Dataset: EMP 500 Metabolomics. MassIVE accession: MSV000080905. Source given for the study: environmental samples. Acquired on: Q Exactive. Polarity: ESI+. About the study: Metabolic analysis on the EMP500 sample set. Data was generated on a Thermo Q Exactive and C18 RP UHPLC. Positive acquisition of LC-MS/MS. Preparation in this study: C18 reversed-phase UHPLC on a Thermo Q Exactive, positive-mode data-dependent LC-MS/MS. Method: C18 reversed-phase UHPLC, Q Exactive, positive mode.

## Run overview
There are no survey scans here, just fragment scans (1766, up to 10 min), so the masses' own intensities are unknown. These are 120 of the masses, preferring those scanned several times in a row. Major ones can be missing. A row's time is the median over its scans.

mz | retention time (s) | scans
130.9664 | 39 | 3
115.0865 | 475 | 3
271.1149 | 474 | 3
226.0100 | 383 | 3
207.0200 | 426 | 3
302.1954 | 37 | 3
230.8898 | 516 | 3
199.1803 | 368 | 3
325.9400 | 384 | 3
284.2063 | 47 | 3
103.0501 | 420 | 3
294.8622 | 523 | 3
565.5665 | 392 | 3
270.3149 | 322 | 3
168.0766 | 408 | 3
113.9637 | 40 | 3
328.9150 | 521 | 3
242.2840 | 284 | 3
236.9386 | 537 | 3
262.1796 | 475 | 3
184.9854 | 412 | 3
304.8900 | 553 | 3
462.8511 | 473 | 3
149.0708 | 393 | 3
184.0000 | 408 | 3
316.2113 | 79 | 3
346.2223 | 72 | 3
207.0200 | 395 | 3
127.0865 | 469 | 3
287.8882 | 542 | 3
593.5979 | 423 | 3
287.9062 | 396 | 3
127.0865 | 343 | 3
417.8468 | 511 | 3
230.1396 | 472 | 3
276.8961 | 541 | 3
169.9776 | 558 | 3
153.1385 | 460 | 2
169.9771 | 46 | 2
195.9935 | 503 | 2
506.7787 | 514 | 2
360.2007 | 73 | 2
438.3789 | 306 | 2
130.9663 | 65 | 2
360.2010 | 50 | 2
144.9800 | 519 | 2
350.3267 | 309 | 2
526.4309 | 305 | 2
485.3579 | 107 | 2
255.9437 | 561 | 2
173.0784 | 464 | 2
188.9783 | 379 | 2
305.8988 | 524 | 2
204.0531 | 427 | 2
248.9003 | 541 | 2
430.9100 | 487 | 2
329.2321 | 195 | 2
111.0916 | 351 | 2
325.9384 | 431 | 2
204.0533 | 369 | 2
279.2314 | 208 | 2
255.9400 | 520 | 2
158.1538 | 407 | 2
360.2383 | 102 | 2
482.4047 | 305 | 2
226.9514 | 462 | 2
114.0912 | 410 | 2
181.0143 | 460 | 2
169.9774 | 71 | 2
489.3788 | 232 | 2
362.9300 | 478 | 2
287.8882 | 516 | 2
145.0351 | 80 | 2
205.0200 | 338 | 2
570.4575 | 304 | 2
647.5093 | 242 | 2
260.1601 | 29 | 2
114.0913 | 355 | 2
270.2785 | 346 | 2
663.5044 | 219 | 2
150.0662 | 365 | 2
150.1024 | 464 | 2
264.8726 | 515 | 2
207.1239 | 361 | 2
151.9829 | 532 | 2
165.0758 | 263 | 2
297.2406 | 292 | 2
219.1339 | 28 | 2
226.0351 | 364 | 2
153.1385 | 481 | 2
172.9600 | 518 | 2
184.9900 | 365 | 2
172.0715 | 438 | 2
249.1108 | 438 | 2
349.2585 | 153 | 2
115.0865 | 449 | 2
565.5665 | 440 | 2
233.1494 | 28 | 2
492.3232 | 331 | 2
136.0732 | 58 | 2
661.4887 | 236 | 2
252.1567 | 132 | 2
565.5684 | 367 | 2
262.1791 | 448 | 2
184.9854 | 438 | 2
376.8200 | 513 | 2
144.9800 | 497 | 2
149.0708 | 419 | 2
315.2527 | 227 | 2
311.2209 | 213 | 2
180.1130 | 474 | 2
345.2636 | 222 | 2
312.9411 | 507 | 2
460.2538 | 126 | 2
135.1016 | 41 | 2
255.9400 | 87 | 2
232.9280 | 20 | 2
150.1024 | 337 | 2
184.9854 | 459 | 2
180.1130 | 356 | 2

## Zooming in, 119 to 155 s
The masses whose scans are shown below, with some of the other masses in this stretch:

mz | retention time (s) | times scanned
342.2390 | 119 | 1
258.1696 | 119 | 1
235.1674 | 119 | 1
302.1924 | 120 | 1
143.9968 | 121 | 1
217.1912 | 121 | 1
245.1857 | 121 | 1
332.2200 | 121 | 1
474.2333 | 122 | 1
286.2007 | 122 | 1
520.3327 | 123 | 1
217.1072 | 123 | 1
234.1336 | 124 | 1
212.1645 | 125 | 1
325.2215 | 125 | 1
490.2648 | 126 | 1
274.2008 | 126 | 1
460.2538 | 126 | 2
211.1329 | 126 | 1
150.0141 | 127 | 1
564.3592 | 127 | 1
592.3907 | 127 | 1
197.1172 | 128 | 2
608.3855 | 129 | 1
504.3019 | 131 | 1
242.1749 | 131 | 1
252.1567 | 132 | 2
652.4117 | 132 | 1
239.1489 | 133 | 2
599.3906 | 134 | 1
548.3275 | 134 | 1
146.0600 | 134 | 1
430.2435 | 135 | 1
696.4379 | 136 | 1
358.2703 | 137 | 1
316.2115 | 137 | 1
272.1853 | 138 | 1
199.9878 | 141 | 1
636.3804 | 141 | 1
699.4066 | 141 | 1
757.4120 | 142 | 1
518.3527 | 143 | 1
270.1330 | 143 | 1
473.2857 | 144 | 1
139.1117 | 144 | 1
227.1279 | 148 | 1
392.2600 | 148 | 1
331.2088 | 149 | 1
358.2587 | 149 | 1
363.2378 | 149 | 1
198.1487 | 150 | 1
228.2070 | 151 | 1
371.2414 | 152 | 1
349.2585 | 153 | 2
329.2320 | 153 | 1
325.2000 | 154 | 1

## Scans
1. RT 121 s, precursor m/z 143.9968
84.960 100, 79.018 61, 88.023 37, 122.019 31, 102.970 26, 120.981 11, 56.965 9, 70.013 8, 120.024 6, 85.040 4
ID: Reads as inorganic or metal-containing ion. A better scan would help confirm this. Confidence 0.77.

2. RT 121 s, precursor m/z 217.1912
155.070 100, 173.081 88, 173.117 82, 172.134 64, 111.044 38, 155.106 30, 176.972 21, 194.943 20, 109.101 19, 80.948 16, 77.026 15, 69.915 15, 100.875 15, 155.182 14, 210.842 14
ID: Tentative composition C11H25N2O2+. A better scan would help confirm this.

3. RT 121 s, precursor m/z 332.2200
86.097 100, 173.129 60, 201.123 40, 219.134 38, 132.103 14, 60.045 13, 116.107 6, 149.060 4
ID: Likely formula C15H29N3O5 ([M+H]+, ion C15H30N3O5+). Confidence 0.99.
Assigned peaks:
- m/z 60.045 C2H6NO+
- m/z 86.097 C5H12N+
- m/z 116.107 C6H14NO+
- m/z 132.103 C6H14NO2+
- m/z 149.060 C9H9O2+
- m/z 173.129 C8H17N2O2+ (loss of C7H13NO3)
- m/z 201.123 C9H17N2O3+ (loss of C6H13NO2)
- m/z 219.134 C9H19N2O4+ (loss of C6H11NO)
Ranked candidates for C15H29N3O5 [M+H]+:
- Ile-Ser-Ile, CCC(C)C(N)C(=O)NC(CO)C(=O)NC(C(=O)O)C(C)CC, p=0.11
- Leu-Ser-Leu, CC(C)CC(N)C(=O)NC(CO)C(=O)NC(CC(C)C)C(=O)O, p=0.06
- Ile-Ser-Leu, CCC(C)C(N)C(=O)NC(CO)C(=O)NC(CC(C)C)C(=O)O, p=0.04
- Leu-Ser-Ile, CCC(C)C(NC(=O)C(CO)NC(=O)C(N)CC(C)C)C(=O)O, p=0.04
- none of these, p=0.75

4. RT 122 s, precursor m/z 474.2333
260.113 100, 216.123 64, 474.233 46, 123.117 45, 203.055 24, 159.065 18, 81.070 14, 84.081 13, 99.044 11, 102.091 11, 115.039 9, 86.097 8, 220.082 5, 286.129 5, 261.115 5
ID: Tentative composition C22H36NO10+. Confidence 0.70.
Assigned peaks:
- m/z 81.070 C6H9+
- m/z 84.081 C5H10N+
- m/z 86.097 C5H12N+
- m/z 99.044 C5H7O2+
- m/z 102.091 C5H12NO+
- m/z 115.039 C5H7O3+
- m/z 123.117 C9H15+
- m/z 159.065 C7H11O4+
- m/z 203.055 C8H11O6+
- m/z 216.123 C10H18NO4+
- m/z 220.082 C8H14NO6+
- m/z 260.113 C11H18NO6+
- m/z 286.129 C13H20NO6+ (loss of C9H16O4)
- m/z 474.233 C22H36NO10+ (precursor)

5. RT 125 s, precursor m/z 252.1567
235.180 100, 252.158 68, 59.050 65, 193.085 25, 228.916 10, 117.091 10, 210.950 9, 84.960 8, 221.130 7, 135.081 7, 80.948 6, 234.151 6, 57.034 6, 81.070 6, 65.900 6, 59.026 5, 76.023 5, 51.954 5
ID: The ion is C12H23NNaO3+. Another ion of the same compound would help confirm this.

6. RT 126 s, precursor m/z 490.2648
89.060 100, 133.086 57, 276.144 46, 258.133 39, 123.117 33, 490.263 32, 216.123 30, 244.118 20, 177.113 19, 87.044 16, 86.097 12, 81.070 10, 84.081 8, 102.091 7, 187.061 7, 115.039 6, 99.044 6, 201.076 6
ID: Tentative composition C23H40NO10+. Confidence 0.82.
Assigned peaks:
- m/z 81.070 C6H9+
- m/z 84.081 C5H10N+
- m/z 86.097 C5H12N+
- m/z 87.044 C4H7O2+
- m/z 89.060 C4H9O2+
- m/z 99.044 C5H7O2+
- m/z 102.091 C5H12NO+
- m/z 115.039 C5H7O3+
- m/z 123.117 C9H15+
- m/z 133.086 C6H13O3+
- m/z 177.113 C8H17O4+
- m/z 187.061 C8H11O5+
- m/z 201.076 C9H13O5+
- m/z 216.123 C10H18NO4+
- m/z 244.118 C11H18NO5+
- m/z 258.133 C12H20NO5+
- m/z 276.144 C12H22NO6+
- m/z 490.263 C23H40NO10+ (precursor)

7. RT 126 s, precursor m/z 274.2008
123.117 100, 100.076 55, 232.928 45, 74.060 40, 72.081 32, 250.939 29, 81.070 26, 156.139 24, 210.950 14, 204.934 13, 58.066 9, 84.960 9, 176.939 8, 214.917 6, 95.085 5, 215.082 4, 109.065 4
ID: Likely formula C14H27NO4 ([M+H]+, ion C14H28NO4+). Confidence 0.74.
Assigned peaks:
- m/z 58.066 C3H8N+
- m/z 72.081 C4H10N+
- m/z 74.060 C3H8NO+
- m/z 81.070 C6H9+ (loss of C8H19NO4)
- m/z 95.085 C7H11+ (loss of C7H17NO4)
- m/z 100.076 C5H10NO+ (loss of C9H18O3)
- m/z 109.065 C7H9O+
- m/z 123.117 C9H15+ (loss of C5H13NO4)
- m/z 156.139 C9H18NO+ (loss of C5H10O3)

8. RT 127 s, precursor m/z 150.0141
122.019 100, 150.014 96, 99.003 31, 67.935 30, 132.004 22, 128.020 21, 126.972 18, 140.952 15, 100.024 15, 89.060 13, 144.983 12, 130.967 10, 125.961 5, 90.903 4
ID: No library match. No formula scored well. Mass differences fit H2O to 132.004, CO to 122.019.

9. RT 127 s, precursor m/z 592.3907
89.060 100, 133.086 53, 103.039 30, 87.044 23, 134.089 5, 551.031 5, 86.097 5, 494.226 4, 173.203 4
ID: Likely formula C26H54O13 ([M+NH4]+, ion C26H58NO13+). Confidence 0.79. Likely class: Organooxygen compounds.
Assigned peaks:
- m/z 87.044 C4H7O2+
- m/z 89.060 C4H9O2+
- m/z 103.039 C4H7O3+
- m/z 133.086 C6H13O3+
Ranked candidates for C26H54O13 [M+NH4]+:
- CCOCCOCCOCCOCCOCCOCCOCCOCCOCCOCCOCCOCCO, p=0.16
- OCCOCCOCCOCCOCCOCCCCOCCOCCOCCOCCOCCOCCO, p=0.09
- none of these, p=0.75

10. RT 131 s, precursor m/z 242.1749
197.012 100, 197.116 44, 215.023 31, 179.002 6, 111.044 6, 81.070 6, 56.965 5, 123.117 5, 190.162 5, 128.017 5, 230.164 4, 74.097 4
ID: Tentative composition C13H24NO3+. A better scan would help confirm this. Some main peaks are unassigned, so the spectrum may be mixed.

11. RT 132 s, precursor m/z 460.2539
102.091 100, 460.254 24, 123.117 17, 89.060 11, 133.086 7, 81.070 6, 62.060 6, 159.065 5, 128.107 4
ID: Tentative composition C22H38NO9+. A better scan would help confirm this. Confidence 0.76.
Assigned peaks:
- m/z 62.060 C2H8NO+
- m/z 81.070 C6H9+
- m/z 89.060 C4H9O2+
- m/z 102.091 C5H12NO+
- m/z 123.117 C9H15+
- m/z 128.107 C7H14NO+
- m/z 133.086 C6H13O3+
- m/z 159.065 C7H11O4+
- m/z 460.254 C22H38NO9+ (precursor)

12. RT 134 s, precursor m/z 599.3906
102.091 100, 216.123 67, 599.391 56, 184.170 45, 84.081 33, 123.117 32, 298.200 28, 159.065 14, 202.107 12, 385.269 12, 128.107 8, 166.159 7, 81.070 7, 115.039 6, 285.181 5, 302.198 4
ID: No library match. Formula candidates: C31H55N2O9+ 0.11. Small ions: 166.159 C11H20N+, 128.107 C7H14NO+, 123.117 C9H15+, 115.039 C5H7O3+, 84.081 C5H10N+, 81.070 C6H9+.

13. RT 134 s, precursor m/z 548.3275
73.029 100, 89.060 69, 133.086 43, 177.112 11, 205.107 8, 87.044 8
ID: Likely formula C23H46O13 ([M+NH4]+, ion C23H50NO13+). Confidence 0.88. Likely class: Carboxylic acids and derivatives.
Assigned peaks:
- m/z 73.029 C3H5O2+
- m/z 87.044 C4H7O2+
- m/z 89.060 C4H9O2+
- m/z 133.086 C6H13O3+
- m/z 177.112 C8H17O4+
- m/z 205.107 C9H17O5+
Ranked candidates for C23H46O13 [M+NH4]+:
- O=COCCOCCOCCOCCOCCOCCOCCOCCOCCOCCOCCO (in silico), p=0.20
- none of these, p=0.80

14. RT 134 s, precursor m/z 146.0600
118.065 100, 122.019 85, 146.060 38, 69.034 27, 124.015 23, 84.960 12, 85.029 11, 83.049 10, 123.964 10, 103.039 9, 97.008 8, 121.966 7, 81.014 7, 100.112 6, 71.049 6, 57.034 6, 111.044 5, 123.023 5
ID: The ion is C9H8NO+.

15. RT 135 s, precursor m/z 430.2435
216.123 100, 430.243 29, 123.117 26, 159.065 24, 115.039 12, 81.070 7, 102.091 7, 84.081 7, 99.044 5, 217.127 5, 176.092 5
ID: Likely COC(=O)CCC(=O)OCCN1C(C)(C)CC(OC(=O)CCC(=O)OC)CC1(C)C (C21H35NO8, [M+H]+). Confidence 0.78. Likely class: Carboxylic acids and derivatives.
Assigned peaks:
- m/z 81.070 C6H9+
- m/z 84.081 C5H10N+ tetrahydropyridinium (piperidine type)
- m/z 99.044 C5H7O2+
- m/z 102.091 C5H12NO+
- m/z 115.039 C5H7O3+ (piece *C(=O)CCC(=O)OC)
- m/z 123.117 C9H15+
- m/z 159.065 C7H11O4+ (piece *CCOC(=O)CCC(=O)OC)
- m/z 176.092 C7H14NO4+
- m/z 216.123 C10H18NO4+
- m/z 430.243 C21H36NO8+ (precursor)
Ranked candidates for C21H35NO8 [M+H]+:
- COC(=O)CCC(=O)OCCN1C(C)(C)CC(OC(=O)CCC(=O)OC)CC1(C)C, p=0.78
- none of these, p=0.22

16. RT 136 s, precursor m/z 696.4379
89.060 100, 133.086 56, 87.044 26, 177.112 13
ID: Likely HO-PEG15-OH, OCCOCCOCCOCCOCCOCCOCCOCCOCCOCCOCCOCCOCCOCCOCCO (C30H62O16, [M+NH4]+). Confidence 0.89. Likely class: Organooxygen compounds.
Assigned peaks:
- m/z 87.044 C4H7O2+
- m/z 89.060 C4H9O2+ (piece *CCOCCO)
- m/z 133.086 C6H13O3+ (piece *CCOCCOCCO)
- m/z 177.112 C8H17O4+ (piece *CCOCCOCCOCCO)
Ranked candidates for C30H62O16 [M+NH4]+:
- HO-PEG15-OH, OCCOCCOCCOCCOCCOCCOCCOCCOCCOCCOCCOCCOCCOCCOCCO, p=0.89
- none of these, p=0.11

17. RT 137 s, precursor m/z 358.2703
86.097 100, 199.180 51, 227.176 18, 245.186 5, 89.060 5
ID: Likely formula C18H35N3O4 ([M+H]+, ion C18H36N3O4+). Confidence 0.98.
Assigned peaks:
- m/z 86.097 C5H12N+
- m/z 199.180 C11H23N2O+ (loss of C7H13NO3)
- m/z 227.176 C12H23N2O2+ (loss of C6H13NO2)
- m/z 245.186 C12H25N2O3+ (loss of C6H11NO)
Ranked candidates for C18H35N3O4 [M+H]+:
- Leu-leu-leu, CC(C)CC(N)C(=O)NC(CC(C)C)C(=O)NC(CC(C)C)C(=O)O, p=0.15
- Ile-Ile-Ile, CCC(C)C(N)C(=O)NC(C(=O)NC(C(=O)O)C(C)CC)C(C)CC, p=0.04
- none of these, p=0.81

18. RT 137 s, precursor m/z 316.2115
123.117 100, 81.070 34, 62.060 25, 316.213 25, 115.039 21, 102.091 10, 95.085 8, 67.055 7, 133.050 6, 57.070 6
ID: Likely formula C16H29NO5 ([M+H]+, ion C16H30NO5+). Confidence 0.89. Likely class: Fatty Acyls.
Assigned peaks:
- m/z 57.070 C4H9+
- m/z 62.060 C2H8NO+
- m/z 67.055 C5H7+
- m/z 81.070 C6H9+
- m/z 95.085 C7H11+
- m/z 102.091 C5H12NO+
- m/z 115.039 C5H7O3+
- m/z 123.117 C9H15+ (loss of C7H15NO5)
- m/z 133.050 C5H9O4+ (loss of C11H21NO)
- m/z 316.213 C16H30NO5+ (precursor)
Ranked candidates for C16H29NO5 [M+H]+:
- COC(=O)CCC(=O)OC1CC(C)(C)N(CCO)C(C)(C)C1 (in silico), p=0.16
- COC(=O)CCC(=O)OCCN1C(C)(C)CC(O)CC1(C)C, p=0.06
- none of these, p=0.78

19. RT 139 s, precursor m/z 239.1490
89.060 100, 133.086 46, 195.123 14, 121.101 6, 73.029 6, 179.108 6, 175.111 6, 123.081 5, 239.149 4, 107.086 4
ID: Likely pentaethylene glycol, OCCOCCOCCOCCOCCO (C10H22O6, [M+H]+). Confidence 0.88. Likely class: Organooxygen compounds.
Assigned peaks:
- m/z 73.029 C3H5O2+
- m/z 89.060 C4H9O2+ (piece *CCOCCO)
- m/z 107.086 C8H11+
- m/z 121.101 C9H13+
- m/z 123.081 C8H11O+
- m/z 133.086 C6H13O3+ (piece *CCOCCOCCO)
- m/z 195.123 C8H19O5+ (loss of C2H4O)
- m/z 239.149 C10H23O6+ (precursor)
Ranked candidates for C10H22O6 [M+H]+:
- pentaethylene glycol, OCCOCCOCCOCCOCCO, p=0.88
- none of these, p=0.12

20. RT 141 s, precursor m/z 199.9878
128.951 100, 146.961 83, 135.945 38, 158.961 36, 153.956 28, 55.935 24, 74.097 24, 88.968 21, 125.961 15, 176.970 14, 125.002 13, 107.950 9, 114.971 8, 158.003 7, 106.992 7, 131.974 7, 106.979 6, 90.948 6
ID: Reads as inorganic or metal-containing ion. Confidence 0.80.

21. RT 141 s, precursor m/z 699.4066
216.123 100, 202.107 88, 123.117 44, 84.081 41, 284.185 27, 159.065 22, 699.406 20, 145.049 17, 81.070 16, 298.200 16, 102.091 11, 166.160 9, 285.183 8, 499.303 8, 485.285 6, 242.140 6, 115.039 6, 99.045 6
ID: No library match. No formula scored well. Small ions: 166.160 C11H20N+, 123.117 C9H15+, 115.039 C5H7O3+, 99.045 C5H7O2+, 84.081 C5H10N+, 81.070 C6H9+.

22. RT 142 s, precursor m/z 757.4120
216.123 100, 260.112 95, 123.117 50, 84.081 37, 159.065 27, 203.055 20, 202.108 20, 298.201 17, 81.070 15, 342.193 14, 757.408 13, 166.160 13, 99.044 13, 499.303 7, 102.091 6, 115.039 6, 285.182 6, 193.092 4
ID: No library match. No formula scored well. Small ions: 166.160 C11H20N+, 123.117 C9H15+, 115.039 C5H7O3+, 84.081 C5H10N+, 81.070 C6H9+.

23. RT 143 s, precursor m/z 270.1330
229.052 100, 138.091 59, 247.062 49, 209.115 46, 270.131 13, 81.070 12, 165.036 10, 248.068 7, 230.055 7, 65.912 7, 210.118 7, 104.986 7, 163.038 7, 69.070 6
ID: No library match. No formula scored well. Mass differences fit C5H8O4 to 138.091. Small ions: 81.070 C6H9+, 69.070 C5H9+.

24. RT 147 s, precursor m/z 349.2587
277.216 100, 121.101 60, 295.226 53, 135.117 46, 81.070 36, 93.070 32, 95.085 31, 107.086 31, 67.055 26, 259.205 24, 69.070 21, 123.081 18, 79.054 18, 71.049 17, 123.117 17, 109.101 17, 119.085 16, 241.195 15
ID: Likely formula C18H36O6 ([M+H]+, ion C18H37O6+). Confidence 0.97. Likely class: Fatty Acyls.
Assigned peaks:
- m/z 67.055 C5H7+
- m/z 69.070 C5H9+
- m/z 71.049 C4H7O+
- m/z 79.054 C6H7+
- m/z 81.070 C6H9+
- m/z 93.070 C7H9+
- m/z 95.085 C7H11+
- m/z 107.086 C8H11+
- m/z 109.101 C8H13+
- m/z 119.085 C9H11+
- m/z 121.101 C9H13+
- m/z 123.081 C8H11O+
- m/z 123.117 C9H15+
- m/z 135.117 C10H15+
- m/z 259.205 C18H27O+
- m/z 277.216 C18H29O2+
- m/z 295.226 C18H31O3+ (loss of 3 H2O)
Ranked candidates for C18H36O6 [M+H]+:
- 9,10,12,13-Tetrahydroxyoctadecanoic acid, CCCCCC(O)C(O)CC(O)C(O)CCCCCCCC(=O)O, p=0.19
- O=C(O)CCCCCCCC(O)CCC(O)C(O)CCCCCO (in silico), p=0.05
- none of these, p=0.76

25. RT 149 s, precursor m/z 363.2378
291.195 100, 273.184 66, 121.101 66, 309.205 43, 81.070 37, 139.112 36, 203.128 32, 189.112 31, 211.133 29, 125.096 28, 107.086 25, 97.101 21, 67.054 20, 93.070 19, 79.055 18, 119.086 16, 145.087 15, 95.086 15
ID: Likely formula C18H34O7 ([M+H]+, ion C18H35O7+). Confidence 0.97.
Assigned peaks:
- m/z 67.054 C5H7+
- m/z 79.055 C6H7+
- m/z 81.070 C6H9+
- m/z 93.070 C7H9+
- m/z 95.086 C7H11+
- m/z 97.101 C7H13+
- m/z 107.086 C8H11+
- m/z 119.086 C9H11+
- m/z 121.101 C9H13+
- m/z 125.096 C8H13O+
- m/z 139.112 C9H15O+
- m/z 145.087 C7H13O3+
- m/z 189.112 C9H17O4+ (loss of C9H18O3)
- m/z 203.128 C10H19O4+ (loss of C8H16O3)
- m/z 273.184 C18H25O2+
- m/z 291.195 C18H27O3+
- m/z 309.205 C18H29O4+ (loss of 3 H2O)

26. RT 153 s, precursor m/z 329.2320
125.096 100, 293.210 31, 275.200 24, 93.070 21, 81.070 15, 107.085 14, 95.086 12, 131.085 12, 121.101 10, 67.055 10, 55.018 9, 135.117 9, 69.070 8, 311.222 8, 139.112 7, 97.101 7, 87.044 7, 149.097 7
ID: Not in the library, but it fragments like FA 18:2;O offset by +31.9898 = +O2. Ion C18H33O5+, neutral C18H32O5. Treat the relationship as a lead only.
Assigned peaks:
- m/z 55.018 C3H3O+
- m/z 67.055 C5H7+
- m/z 69.070 C5H9+
- m/z 81.070 C6H9+
- m/z 87.044 C4H7O2+
- m/z 93.070 C7H9+
- m/z 95.086 C7H11+
- m/z 97.101 C7H13+
- m/z 107.085 C8H11+
- m/z 121.101 C9H13+
- m/z 125.096 C8H13O+
- m/z 131.085 C10H11+
- m/z 135.117 C10H15+ (loss of C8H18O5)
- m/z 139.112 C9H15O+ (loss of C9H18O4)
- m/z 275.200 C18H27O2+ (loss of 3 H2O)
- m/z 293.210 C18H29O3+ (loss of 2 H2O)
- m/z 311.222 C18H31O4+ (loss of H2O)

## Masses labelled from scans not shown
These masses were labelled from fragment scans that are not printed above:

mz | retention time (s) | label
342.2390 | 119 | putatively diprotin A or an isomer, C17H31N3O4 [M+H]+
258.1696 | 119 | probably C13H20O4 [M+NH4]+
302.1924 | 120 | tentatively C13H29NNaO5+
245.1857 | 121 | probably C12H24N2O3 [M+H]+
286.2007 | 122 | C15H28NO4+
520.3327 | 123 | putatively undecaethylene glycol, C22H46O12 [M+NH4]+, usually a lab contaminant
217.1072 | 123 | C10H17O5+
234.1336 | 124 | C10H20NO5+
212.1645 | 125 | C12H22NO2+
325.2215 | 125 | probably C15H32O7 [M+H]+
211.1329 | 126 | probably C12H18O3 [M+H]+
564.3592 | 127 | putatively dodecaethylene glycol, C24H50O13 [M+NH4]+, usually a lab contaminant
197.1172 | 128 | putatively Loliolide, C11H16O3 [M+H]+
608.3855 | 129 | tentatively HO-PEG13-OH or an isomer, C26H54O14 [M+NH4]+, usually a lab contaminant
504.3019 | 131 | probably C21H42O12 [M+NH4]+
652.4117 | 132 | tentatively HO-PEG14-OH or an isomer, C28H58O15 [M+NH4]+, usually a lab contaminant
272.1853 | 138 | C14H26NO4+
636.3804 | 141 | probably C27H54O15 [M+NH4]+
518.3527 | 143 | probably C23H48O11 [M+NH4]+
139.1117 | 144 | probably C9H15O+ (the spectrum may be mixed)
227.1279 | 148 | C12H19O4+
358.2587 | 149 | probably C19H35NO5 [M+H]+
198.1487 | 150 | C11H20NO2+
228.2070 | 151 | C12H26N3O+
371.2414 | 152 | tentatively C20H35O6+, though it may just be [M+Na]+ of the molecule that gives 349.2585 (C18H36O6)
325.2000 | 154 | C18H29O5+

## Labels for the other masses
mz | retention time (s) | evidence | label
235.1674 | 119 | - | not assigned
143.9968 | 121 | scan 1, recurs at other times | probably an inorganic or metal-containing ion (perhaps background, or a peak's tail)
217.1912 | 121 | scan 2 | tentatively C11H25N2O2+
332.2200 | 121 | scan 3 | probably C15H29N3O5 [M+H]+
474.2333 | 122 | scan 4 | tentatively C22H36NO10+
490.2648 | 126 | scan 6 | tentatively C23H40NO10+
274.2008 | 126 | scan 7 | probably C14H27NO4 [M+H]+
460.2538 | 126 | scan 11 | tentatively C22H38NO9+
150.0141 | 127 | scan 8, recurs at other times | not assigned (perhaps background, or a peak's tail)
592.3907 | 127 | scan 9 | probably C26H54O13 [M+NH4]+
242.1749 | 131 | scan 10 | tentatively C13H24NO3+ (the spectrum may be mixed)
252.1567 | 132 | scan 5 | probably C12H23NNaO3+
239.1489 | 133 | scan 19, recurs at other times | likely pentaethylene glycol, C10H22O6 [M+H]+, usually a lab contaminant (perhaps background, or a peak's tail)
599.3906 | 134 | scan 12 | not assigned
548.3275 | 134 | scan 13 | probably C23H46O13 [M+NH4]+
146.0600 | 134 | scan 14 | probably C9H8NO+
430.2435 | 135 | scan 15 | likely COC(=O)CCC(=O)OCCN1C(C)(C)CC(OC(=O)CCC(=O)OC)CC1(C)C, C21H35NO8 [M+H]+, usually a lab contaminant
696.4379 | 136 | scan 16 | likely HO-PEG15-OH, C30H62O16 [M+NH4]+, usually a lab contaminant
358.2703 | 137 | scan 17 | probably C18H35N3O4 [M+H]+
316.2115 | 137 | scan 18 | probably C16H29NO5 [M+H]+
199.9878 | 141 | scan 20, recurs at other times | probably an inorganic or metal-containing ion (perhaps background, or a peak's tail)
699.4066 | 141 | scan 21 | not assigned
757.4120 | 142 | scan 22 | not assigned
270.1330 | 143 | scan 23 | not assigned
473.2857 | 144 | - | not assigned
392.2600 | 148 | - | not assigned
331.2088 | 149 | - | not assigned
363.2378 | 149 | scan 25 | probably C18H34O7 [M+H]+
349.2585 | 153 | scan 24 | probably C18H36O6 [M+H]+
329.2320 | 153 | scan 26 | C18H33O5+